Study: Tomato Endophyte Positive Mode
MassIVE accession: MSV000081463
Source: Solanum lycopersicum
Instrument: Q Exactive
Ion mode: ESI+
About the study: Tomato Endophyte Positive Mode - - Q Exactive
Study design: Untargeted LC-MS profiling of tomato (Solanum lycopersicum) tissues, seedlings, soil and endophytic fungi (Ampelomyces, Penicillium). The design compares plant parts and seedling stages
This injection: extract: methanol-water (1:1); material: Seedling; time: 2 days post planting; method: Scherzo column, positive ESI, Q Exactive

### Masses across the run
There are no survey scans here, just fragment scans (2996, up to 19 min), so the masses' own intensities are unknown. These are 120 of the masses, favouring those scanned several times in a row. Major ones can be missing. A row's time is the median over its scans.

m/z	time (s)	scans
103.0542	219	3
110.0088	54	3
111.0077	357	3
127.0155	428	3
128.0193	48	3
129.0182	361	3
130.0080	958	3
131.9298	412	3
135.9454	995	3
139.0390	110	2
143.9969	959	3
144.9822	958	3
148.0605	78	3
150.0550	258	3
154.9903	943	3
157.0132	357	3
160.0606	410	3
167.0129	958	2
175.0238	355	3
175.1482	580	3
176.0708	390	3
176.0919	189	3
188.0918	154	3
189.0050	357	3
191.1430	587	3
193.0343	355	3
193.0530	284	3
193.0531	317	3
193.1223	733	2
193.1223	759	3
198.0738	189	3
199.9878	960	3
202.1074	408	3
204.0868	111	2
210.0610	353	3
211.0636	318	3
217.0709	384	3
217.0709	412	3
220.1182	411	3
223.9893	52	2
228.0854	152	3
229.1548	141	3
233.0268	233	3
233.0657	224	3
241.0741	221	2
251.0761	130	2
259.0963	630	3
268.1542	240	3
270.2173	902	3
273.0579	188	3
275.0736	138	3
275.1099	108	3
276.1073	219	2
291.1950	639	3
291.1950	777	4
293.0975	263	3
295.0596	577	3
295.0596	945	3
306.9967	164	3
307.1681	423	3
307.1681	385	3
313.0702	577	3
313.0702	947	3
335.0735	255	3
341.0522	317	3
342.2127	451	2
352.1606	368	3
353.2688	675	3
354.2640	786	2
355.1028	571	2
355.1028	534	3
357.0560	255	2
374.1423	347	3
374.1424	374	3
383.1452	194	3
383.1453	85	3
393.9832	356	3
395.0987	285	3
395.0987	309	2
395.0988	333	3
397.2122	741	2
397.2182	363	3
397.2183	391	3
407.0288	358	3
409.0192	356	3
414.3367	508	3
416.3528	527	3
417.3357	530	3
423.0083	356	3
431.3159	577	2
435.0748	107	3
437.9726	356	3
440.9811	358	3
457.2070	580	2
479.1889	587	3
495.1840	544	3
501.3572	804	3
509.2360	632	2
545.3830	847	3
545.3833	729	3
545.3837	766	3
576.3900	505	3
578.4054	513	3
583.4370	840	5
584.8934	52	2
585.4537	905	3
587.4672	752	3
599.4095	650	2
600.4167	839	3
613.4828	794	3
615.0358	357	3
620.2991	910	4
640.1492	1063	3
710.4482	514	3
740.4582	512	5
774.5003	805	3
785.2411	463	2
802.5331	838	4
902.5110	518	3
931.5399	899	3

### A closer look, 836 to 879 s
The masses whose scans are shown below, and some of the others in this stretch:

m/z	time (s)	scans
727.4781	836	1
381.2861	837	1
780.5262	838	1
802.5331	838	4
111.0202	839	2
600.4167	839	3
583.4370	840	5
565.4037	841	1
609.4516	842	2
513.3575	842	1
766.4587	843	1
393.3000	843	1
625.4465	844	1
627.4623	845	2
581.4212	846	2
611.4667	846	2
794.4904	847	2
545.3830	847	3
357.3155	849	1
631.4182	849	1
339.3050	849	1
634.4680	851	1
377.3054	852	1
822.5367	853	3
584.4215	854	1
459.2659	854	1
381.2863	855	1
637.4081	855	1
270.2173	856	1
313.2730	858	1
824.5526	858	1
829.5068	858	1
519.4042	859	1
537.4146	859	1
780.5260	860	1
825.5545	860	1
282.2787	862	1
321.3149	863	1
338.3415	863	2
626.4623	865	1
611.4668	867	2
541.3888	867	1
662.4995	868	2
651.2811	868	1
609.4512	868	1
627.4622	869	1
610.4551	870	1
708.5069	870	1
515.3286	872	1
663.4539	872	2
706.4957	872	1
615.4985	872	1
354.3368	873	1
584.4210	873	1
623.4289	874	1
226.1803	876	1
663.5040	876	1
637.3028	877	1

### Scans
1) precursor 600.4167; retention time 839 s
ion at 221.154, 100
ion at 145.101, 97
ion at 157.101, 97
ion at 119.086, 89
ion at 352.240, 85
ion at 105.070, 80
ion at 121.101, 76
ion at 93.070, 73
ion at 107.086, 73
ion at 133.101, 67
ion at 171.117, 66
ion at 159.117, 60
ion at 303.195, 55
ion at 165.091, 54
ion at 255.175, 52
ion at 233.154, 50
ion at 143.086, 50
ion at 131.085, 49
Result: Fragments with one fitting formula: 171.117 C13H15+, 159.117 C12H15+, 157.101 C12H13+, 145.101 C11H13+, 143.086 C11H11+, 133.101 C10H13+, 131.085 C10H11+, 121.101 C9H13+, 119.086 C9H11+, 107.086 C8H11+, 105.070 C8H9+, 93.070 C7H9+. Ranked ion formulas (unconfirmed): C36H59NO4P+ 0.13. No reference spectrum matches.

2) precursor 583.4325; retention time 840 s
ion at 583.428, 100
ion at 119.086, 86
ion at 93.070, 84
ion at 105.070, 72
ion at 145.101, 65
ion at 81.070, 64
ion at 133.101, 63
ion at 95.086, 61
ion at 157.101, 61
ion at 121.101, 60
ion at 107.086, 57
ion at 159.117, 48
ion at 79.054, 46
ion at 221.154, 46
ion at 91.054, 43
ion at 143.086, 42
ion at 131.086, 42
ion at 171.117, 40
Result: Fragments with one fitting formula: 171.117 C13H15+, 159.117 C12H15+, 157.101 C12H13+, 145.101 C11H13+, 143.086 C11H11+, 133.101 C10H13+, 131.086 C10H11+, 121.101 C9H13+, 119.086 C9H11+, 107.086 C8H11+, 105.070 C8H9+, 95.086 C7H11+, 93.070 C7H9+, 91.054 C7H7+, 81.070 C6H9+, 79.054 C6H7+. No confident formula. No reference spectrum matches.

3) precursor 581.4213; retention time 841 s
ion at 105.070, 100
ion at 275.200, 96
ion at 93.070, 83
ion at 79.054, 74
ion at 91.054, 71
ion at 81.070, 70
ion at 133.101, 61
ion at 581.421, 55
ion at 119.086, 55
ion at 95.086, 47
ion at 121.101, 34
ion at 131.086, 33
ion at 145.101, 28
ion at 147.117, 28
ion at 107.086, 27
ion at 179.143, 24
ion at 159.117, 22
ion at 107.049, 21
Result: Ranked ion formulas (unconfirmed): C37H57O5+ 0.54. Assuming C37H57O5+: peaks explained: 275.200 C18H27O2+, 179.143 C12H19O+, 159.117 C12H15+, 147.117 C11H15+, 145.101 C11H13+, 133.101 C10H13+, 131.086 C10H11+, 121.101 C9H13+, 119.086 C9H11+, 107.086 C8H11+, 107.049 C7H7O+, 105.070 C8H9+, 95.086 C7H11+, 93.070 C7H9+, 91.054 C7H7+, 81.070 C6H9+, 79.054 C6H7+. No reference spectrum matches.

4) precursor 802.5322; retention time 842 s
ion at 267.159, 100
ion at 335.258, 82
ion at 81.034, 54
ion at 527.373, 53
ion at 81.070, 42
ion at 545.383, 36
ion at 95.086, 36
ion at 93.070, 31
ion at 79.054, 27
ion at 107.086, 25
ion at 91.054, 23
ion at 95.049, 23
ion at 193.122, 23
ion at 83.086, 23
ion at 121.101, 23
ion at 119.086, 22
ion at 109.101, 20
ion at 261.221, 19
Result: Fragments with one fitting formula: 121.101 C9H13+, 119.086 C9H11+, 109.101 C8H13+, 107.086 C8H11+, 95.086 C7H11+, 95.049 C6H7O+, 93.070 C7H9+, 91.054 C7H7+, 83.086 C6H11+, 81.070 C6H9+, 81.034 C5H5O+, 79.054 C6H7+. No confident formula. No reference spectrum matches.

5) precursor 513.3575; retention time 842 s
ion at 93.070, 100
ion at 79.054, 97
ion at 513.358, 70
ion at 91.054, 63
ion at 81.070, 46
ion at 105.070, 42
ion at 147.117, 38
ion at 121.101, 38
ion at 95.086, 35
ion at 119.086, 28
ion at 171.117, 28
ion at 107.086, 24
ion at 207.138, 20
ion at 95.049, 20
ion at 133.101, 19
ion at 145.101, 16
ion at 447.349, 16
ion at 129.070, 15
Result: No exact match. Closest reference: Enoxolone, CC1(C(=O)O)CCC2(C)CCC3(C)C(=C2C1)CC(=O)C1C2(C)CCC(O)C(C)(C)C2CCC13C ([M+H]+ 471.3469), shifted by +42.0106 (+C2H2O). 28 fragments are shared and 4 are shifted. Likely C32H48O5, observed as [M+H]+. The scaffold is a hypothesis.
Annotated peaks:
79.054 = C6H7+
81.070 = C6H9+
91.054 = C7H7+
93.070 = C7H9+
95.049 = C6H7O+
95.086 = C7H11+
105.070 = C8H9+
107.086 = C8H11+
119.086 = C9H11+
121.101 = C9H13+
129.070 = C10H9+
133.101 = C10H13+
145.101 = C11H13+
147.117 = C11H15+
171.117 = C13H15+
513.358 = C32H49O5+ precursor

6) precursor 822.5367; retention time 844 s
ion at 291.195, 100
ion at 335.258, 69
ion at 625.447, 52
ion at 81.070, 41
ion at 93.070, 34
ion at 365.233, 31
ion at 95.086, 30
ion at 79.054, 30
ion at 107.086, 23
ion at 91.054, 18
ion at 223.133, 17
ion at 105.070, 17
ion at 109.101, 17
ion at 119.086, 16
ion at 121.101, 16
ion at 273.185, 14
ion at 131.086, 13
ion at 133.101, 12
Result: C45H76NO12+; most likely C45H72O12 as [M+NH4]+. No structure assigned.
Annotated peaks:
79.054 = C6H7+
81.070 = C6H9+
91.054 = C7H7+
93.070 = C7H9+
95.086 = C7H11+
105.070 = C8H9+
107.086 = C8H11+
109.101 = C8H13+
119.086 = C9H11+
121.101 = C9H13+
131.086 = C10H11+
133.101 = C10H13+
223.133 = C13H19O3+
273.185 = C18H25O2+
291.195 = C18H27O3+
335.258 = C21H35O3+
365.233 = C21H33O5+
625.447 = C39H61O6+

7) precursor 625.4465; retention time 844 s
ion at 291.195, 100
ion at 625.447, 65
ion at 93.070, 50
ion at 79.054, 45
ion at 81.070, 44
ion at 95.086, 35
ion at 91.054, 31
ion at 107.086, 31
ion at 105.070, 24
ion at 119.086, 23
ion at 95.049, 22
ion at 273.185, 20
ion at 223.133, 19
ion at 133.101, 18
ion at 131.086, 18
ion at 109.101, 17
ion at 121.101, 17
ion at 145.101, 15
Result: Tentative composition C39H61O6+.
Annotated peaks:
79.054 = C6H7+
81.070 = C6H9+
91.054 = C7H7+
93.070 = C7H9+
95.049 = C6H7O+
95.086 = C7H11+
105.070 = C8H9+
107.086 = C8H11+
109.101 = C8H13+
119.086 = C9H11+
121.101 = C9H13+
131.086 = C10H11+
133.101 = C10H13+
145.101 = C11H13+
223.133 = C13H19O3+
273.185 = C18H25O2+
291.195 = C18H27O3+
625.447 = C39H61O6+ precursor

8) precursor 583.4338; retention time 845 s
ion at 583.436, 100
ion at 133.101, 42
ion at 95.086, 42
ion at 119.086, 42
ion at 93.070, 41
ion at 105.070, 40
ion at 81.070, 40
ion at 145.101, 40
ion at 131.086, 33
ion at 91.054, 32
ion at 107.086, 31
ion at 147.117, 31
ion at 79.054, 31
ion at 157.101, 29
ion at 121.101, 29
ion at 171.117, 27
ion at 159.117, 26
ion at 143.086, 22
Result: Ranked ion formulas (unconfirmed): C37H59O5+ 0.58; C32H59N2O7+ 0.11; C35H60NaO5+ 0.08. Assuming C37H59O5+: assigned product ions: 171.117 C13H15+, 159.117 C12H15+, 157.101 C12H13+, 147.117 C11H15+, 145.101 C11H13+, 143.086 C11H11+, 133.101 C10H13+, 131.086 C10H11+, 121.101 C9H13+, 119.086 C9H11+, 107.086 C8H11+, 105.070 C8H9+, 95.086 C7H11+, 93.070 C7H9+, 91.054 C7H7+, 81.070 C6H9+, 79.054 C6H7+. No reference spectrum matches.

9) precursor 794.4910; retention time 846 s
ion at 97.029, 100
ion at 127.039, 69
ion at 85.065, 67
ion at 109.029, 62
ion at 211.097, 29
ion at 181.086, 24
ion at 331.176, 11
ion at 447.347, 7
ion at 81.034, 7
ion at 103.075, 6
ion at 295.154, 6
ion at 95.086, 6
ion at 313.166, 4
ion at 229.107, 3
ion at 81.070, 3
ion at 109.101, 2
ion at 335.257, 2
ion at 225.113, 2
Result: Fragments with one fitting formula: 127.039 C6H7O3+, 109.029 C6H5O2+, 103.075 C5H11O2+, 97.029 C5H5O2+, 95.086 C7H11+, 85.065 C5H9O+, 81.034 C5H5O+. No confident formula. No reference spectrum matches.

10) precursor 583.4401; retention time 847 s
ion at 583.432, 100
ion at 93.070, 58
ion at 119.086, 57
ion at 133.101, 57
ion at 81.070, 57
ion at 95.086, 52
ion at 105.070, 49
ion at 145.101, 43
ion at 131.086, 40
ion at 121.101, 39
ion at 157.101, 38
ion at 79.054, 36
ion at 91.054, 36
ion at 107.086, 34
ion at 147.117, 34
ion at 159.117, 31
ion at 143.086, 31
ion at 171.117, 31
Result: Fragments with one fitting formula: 171.117 C13H15+, 159.117 C12H15+, 157.101 C12H13+, 147.117 C11H15+, 145.101 C11H13+, 143.086 C11H11+, 133.101 C10H13+, 131.086 C10H11+, 121.101 C9H13+, 119.086 C9H11+, 107.086 C8H11+, 105.070 C8H9+, 95.086 C7H11+, 93.070 C7H9+, 91.054 C7H7+, 81.070 C6H9+, 79.054 C6H7+. Ranked ion formulas (unconfirmed): C30H63O10+ 0.28. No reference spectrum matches.

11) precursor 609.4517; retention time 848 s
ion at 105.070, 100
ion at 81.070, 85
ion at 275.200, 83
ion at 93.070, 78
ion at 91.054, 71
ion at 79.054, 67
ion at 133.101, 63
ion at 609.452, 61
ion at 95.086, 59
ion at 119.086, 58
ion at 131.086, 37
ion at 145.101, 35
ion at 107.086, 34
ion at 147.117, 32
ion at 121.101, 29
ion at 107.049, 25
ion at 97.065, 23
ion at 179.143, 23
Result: Tentative composition C39H61O5+.
Annotated peaks:
79.054 = C6H7+
81.070 = C6H9+
91.054 = C7H7+
93.070 = C7H9+
95.086 = C7H11+
97.065 = C6H9O+
105.070 = C8H9+
107.049 = C7H7O+
107.086 = C8H11+
119.086 = C9H11+
121.101 = C9H13+
131.086 = C10H11+
133.101 = C10H13+
145.101 = C11H13+
147.117 = C11H15+
179.143 = C12H19O+
275.200 = C18H27O2+
609.452 = C39H61O5+ precursor

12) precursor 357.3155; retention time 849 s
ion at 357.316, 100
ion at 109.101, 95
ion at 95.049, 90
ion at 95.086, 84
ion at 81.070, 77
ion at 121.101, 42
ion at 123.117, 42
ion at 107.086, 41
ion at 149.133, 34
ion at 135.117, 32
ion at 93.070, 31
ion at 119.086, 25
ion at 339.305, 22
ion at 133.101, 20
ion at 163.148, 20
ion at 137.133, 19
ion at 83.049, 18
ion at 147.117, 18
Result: Ion formula C25H41O+; adduct and structure open.
Annotated peaks:
81.070 = C6H9+
83.049 = C5H7O+
93.070 = C7H9+
95.049 = C6H7O+
95.086 = C7H11+
107.086 = C8H11+
109.101 = C8H13+
119.086 = C9H11+
121.101 = C9H13+
123.117 = C9H15+
133.101 = C10H13+
135.117 = C10H15+
137.133 = C10H17+
147.117 = C11H15+
149.133 = C11H17+
163.148 = C12H19+
339.305 = C25H39+ (H2O lost)
357.316 = C25H41O+ precursor

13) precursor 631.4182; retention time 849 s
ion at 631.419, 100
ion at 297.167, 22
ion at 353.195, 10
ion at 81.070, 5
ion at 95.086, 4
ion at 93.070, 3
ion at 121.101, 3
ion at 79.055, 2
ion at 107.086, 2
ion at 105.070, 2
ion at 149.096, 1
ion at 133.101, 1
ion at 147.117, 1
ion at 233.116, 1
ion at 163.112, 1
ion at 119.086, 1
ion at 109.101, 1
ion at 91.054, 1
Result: Tentative composition C35H60NaO8+.
Annotated peaks:
79.055 = C6H7+
81.070 = C6H9+
91.054 = C7H7+
93.070 = C7H9+
95.086 = C7H11+
105.070 = C8H9+
107.086 = C8H11+
109.101 = C8H13+
119.086 = C9H11+
121.101 = C9H13+
133.101 = C10H13+
147.117 = C11H15+
149.096 = C10H13O+
163.112 = C11H15O+
233.116 = C12H18NaO3+
297.167 = C14H26NaO5+
631.419 = C35H60NaO8+ precursor

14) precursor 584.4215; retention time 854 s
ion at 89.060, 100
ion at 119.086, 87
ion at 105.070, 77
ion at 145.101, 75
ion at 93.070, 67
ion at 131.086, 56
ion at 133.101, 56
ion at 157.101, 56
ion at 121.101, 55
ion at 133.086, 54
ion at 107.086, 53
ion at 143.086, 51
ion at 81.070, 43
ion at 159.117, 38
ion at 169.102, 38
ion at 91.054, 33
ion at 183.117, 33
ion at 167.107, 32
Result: Fragments with one fitting formula: 169.102 C13H13+, 159.117 C12H15+, 157.101 C12H13+, 145.101 C11H13+, 143.086 C11H11+, 133.101 C10H13+, 133.086 C6H13O3+, 131.086 C10H11+, 121.101 C9H13+, 119.086 C9H11+, 107.086 C8H11+, 105.070 C8H9+, 93.070 C7H9+, 91.054 C7H7+, 89.060 C4H9O2+, 81.070 C6H9+. No confident formula. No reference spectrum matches.

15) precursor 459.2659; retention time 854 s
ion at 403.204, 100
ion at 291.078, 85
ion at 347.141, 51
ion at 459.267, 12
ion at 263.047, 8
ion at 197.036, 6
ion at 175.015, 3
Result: Tentative composition C27H40O4P+.
Annotated peaks:
197.036 = C9H10O3P+
263.047 = C13H12O4P+
291.078 = C15H16O4P+
347.141 = C19H24O4P+
403.204 = C23H32O4P+ (C4H8 lost)
459.267 = C27H40O4P+ precursor

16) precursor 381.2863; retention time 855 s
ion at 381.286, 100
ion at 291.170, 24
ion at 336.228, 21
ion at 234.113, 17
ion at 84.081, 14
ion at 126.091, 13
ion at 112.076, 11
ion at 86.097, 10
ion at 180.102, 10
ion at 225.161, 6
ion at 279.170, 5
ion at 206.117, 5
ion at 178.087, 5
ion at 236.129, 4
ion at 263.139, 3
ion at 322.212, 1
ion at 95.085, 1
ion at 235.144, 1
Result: Precursor loses C2H7N to 336.228. Fragments with one fitting formula: 126.091 C7H12NO+, 112.076 C6H10NO+, 95.085 C7H11+, 86.097 C5H12N+, 84.081 C5H10N+. Ranked ion formulas (unconfirmed): C20H37N4O3+ 0.18. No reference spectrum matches.

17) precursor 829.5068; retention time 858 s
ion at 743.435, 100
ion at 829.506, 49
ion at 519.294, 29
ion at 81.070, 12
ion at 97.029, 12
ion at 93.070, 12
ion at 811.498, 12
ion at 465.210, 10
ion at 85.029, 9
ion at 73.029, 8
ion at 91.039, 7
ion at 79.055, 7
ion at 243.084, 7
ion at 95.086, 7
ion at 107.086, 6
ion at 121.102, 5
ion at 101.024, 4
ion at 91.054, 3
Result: Precursor loses H2O to 811.498. Fragments with one fitting formula: 121.102 C9H13+, 107.086 C8H11+, 97.029 C5H5O2+, 95.086 C7H11+, 93.070 C7H9+, 91.039 C3H7O3+, 85.029 C4H5O2+, 81.070 C6H9+, 79.055 C6H7+, 73.029 C3H5O2+. No confident formula. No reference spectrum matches.

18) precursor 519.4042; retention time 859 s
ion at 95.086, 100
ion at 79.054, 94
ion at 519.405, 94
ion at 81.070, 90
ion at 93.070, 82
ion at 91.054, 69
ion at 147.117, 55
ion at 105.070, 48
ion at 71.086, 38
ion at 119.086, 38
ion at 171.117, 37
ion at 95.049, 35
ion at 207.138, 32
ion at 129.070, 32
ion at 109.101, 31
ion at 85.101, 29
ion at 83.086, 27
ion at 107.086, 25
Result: Tentative composition C32H55O5+.
Annotated peaks:
71.086 = C5H11+
79.054 = C6H7+
81.070 = C6H9+
83.086 = C6H11+
85.101 = C6H13+
91.054 = C7H7+
93.070 = C7H9+
95.049 = C6H7O+
95.086 = C7H11+
105.070 = C8H9+
107.086 = C8H11+
109.101 = C8H13+
119.086 = C9H11+
129.070 = C10H9+
147.117 = C11H15+
171.117 = C13H15+
207.138 = C13H19O2+
519.405 = C32H55O5+ precursor

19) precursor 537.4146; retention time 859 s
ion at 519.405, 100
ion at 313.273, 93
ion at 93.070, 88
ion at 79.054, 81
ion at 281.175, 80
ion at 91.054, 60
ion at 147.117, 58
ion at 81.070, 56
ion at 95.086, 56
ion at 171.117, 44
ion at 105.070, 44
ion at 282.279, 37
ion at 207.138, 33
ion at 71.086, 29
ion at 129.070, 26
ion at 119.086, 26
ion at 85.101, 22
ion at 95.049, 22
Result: Tentative composition C32H57O6+.
Annotated peaks:
71.086 = C5H11+
79.054 = C6H7+
81.070 = C6H9+
85.101 = C6H13+
91.054 = C7H7+
93.070 = C7H9+
95.049 = C6H7O+
95.086 = C7H11+
105.070 = C8H9+
119.086 = C9H11+
129.070 = C10H9+
147.117 = C11H15+
171.117 = C13H15+
207.138 = C13H19O2+
281.175 = C16H25O4+
313.273 = C19H37O3+
519.405 = C32H55O5+ (H2O lost)

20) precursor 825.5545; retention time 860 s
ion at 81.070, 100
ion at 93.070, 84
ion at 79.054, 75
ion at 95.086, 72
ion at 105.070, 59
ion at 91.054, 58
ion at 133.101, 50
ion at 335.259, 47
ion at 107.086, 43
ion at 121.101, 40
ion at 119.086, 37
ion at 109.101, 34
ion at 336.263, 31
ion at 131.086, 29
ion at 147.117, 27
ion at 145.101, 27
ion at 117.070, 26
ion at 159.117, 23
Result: Fragments with one fitting formula: 159.117 C12H15+, 147.117 C11H15+, 145.101 C11H13+, 133.101 C10H13+, 131.086 C10H11+, 121.101 C9H13+, 119.086 C9H11+, 117.070 C9H9+, 109.101 C8H13+, 107.086 C8H11+, 105.070 C8H9+, 95.086 C7H11+, 93.070 C7H9+, 91.054 C7H7+, 81.070 C6H9+, 79.054 C6H7+. No confident formula. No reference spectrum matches.

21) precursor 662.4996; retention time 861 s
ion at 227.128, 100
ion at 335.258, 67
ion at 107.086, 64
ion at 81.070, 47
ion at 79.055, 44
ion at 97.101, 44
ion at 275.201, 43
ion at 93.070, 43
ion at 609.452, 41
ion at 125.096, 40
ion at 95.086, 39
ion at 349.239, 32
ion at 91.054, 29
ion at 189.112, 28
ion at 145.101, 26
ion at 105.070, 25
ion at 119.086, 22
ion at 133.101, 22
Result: Ranked ion formulas (unconfirmed): C39H68NO7+ 0.86. Assuming C39H68NO7+: peaks explained: 609.452 C39H61O5+, 349.239 C21H33O4+, 335.258 C21H35O3+, 275.201 C18H27O2+, 227.128 C12H19O4+, 189.112 C9H17O4+, 145.101 C11H13+, 133.101 C10H13+, 125.096 C8H13O+, 119.086 C9H11+, 107.086 C8H11+, 105.070 C8H9+, 97.101 C7H13+, 95.086 C7H11+, 93.070 C7H9+, 91.054 C7H7+, 81.070 C6H9+, 79.055 C6H7+. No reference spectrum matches.

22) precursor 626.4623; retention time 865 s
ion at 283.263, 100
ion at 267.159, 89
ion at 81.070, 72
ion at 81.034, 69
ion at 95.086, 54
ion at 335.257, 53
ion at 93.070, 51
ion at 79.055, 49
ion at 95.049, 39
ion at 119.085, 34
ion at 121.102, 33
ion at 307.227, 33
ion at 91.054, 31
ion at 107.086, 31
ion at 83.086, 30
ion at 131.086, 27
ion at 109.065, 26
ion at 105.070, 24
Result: Ranked ion formulas (unconfirmed): C35H64NO8+ 0.80. Assuming C35H64NO8+: fragments: 335.257 C21H35O3+, 307.227 C19H31O3+, 283.263 C18H35O2+, 267.159 C15H23O4+, 131.086 C10H11+, 121.102 C9H13+, 119.085 C9H11+, 109.065 C7H9O+, 107.086 C8H11+, 105.070 C8H9+, 95.086 C7H11+, 95.049 C6H7O+, 93.070 C7H9+, 91.054 C7H7+, 83.086 C6H11+, 81.070 C6H9+, 81.034 C5H5O+, 79.055 C6H7+. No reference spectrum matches.

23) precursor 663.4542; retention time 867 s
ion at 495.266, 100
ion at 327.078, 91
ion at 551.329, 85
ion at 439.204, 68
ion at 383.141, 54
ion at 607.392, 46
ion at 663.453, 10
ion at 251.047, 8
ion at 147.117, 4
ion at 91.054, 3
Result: Precursor loses C4H8 to 607.392. Ranked ion formulas (unconfirmed): C42H64O4P+ 0.54. The first would be C42H63O4P as [M+H]+. Assuming C42H64O4P+: assigned product ions: 607.392 C38H56O4P+, 551.329 C34H48O4P+, 495.266 C30H40O4P+, 439.204 C26H32O4P+, 383.141 C22H24O4P+, 327.078 C18H16O4P+, 251.047 C12H12O4P+. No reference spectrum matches.

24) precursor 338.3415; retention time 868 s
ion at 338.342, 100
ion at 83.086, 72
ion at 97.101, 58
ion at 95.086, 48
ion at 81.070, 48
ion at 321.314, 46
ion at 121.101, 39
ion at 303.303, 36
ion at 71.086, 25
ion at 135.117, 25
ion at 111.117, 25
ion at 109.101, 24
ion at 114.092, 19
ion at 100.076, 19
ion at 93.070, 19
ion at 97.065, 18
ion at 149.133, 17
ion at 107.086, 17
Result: C22H44NO+; most likely C22H43NO as [M+H]+. No structure assigned. Likely class: Fatty Acyls.
Annotated peaks:
71.086 = C5H11+
81.070 = C6H9+
83.086 = C6H11+
93.070 = C7H9+
95.086 = C7H11+
97.065 = C6H9O+
97.101 = C7H13+
100.076 = C5H10NO+
107.086 = C8H11+
109.101 = C8H13+
111.117 = C8H15+
114.092 = C6H12NO+
121.101 = C9H13+
135.117 = C10H15+
149.133 = C11H17+
321.314 = C22H41O+ (NH3 lost)
338.342 = C22H44NO+ precursor

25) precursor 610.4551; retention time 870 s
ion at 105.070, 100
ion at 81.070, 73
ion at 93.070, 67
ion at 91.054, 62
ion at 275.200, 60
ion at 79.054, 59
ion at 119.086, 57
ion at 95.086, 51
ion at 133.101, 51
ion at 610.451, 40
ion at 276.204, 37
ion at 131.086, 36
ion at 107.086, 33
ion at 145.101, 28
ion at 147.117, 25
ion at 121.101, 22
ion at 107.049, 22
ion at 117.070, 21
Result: Tentative composition C39H61O5+.

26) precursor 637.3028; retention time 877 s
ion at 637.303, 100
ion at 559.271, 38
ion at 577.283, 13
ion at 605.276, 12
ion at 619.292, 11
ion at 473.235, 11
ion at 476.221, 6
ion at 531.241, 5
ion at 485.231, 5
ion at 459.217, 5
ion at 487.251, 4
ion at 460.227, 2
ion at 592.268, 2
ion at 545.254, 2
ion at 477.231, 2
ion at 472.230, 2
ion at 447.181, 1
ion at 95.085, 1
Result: Precursor loses H2O to 619.292, CH4O to 605.276, C2H4O2 to 577.283. Ranked ion formulas (unconfirmed): C34H42FN4O7+ 0.78; C37H41N4O6+ 0.20. The first would be C34H41FN4O7 as [M+H]+. Assuming C34H42FN4O7+: assigned ions: 619.292 C34H40FN4O6+, 605.276 C33H38FN4O6+, 577.283 C32H38FN4O5+, 472.230 C30H31FNO3+. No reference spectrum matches.

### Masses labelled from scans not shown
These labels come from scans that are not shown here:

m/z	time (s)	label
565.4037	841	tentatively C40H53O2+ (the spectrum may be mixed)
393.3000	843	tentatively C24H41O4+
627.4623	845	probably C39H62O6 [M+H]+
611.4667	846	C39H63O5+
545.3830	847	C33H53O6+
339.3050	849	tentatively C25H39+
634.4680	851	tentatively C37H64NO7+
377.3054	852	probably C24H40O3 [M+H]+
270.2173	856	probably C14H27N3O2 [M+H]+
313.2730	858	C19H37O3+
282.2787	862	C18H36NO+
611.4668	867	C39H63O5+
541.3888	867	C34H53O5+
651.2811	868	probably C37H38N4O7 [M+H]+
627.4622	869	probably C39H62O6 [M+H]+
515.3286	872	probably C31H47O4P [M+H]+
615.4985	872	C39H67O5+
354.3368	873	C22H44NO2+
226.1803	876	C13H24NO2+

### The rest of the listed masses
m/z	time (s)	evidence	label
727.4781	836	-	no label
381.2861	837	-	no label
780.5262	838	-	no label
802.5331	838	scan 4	no label
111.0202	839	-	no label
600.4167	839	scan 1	no label
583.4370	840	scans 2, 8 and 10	no label
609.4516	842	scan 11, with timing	probably [M+H-H2O]+ of the molecule that gives 627.4623 (C39H62O6)
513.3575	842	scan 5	probably C32H48O5 [M+H]+
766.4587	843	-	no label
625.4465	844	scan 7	tentatively C39H61O6+
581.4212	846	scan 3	no label
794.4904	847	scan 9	no label
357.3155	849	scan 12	C25H41O+
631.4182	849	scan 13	tentatively C35H60NaO8+
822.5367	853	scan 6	probably C45H72O12 [M+NH4]+
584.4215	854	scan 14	no label
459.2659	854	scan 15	tentatively C27H40O4P+
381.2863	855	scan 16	no label
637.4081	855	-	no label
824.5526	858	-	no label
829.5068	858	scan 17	no label
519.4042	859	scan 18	tentatively C32H55O5+
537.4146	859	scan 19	tentatively C32H57O6+
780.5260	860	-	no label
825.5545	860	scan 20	no label
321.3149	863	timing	probably [M+H-NH3]+ of the molecule that gives 338.3415 (C22H43NO)
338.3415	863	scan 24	probably C22H43NO [M+H]+
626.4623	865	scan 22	no label
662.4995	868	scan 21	no label
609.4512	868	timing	probably [M+H-H2O]+ of the molecule that gives 627.4622 (C39H62O6)
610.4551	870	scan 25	perhaps an isotope peak of C39H61O5+
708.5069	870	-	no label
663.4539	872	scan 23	no label
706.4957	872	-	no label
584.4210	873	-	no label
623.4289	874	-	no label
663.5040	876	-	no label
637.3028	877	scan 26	no label

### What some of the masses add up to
- At 845 s, 2 masses probably come from one molecule, C39H62O6: 627.4623 [M+H]+ and 609.4516 [M+H-H2O]+.
- At 863 s, 2 masses probably come from one molecule, C22H43NO: 338.3415 [M+H]+ and 321.3149 [M+H-NH3]+.
- At 869 s, 2 masses probably come from one molecule, C39H62O6: 627.4622 [M+H]+ and 609.4512 [M+H-H2O]+.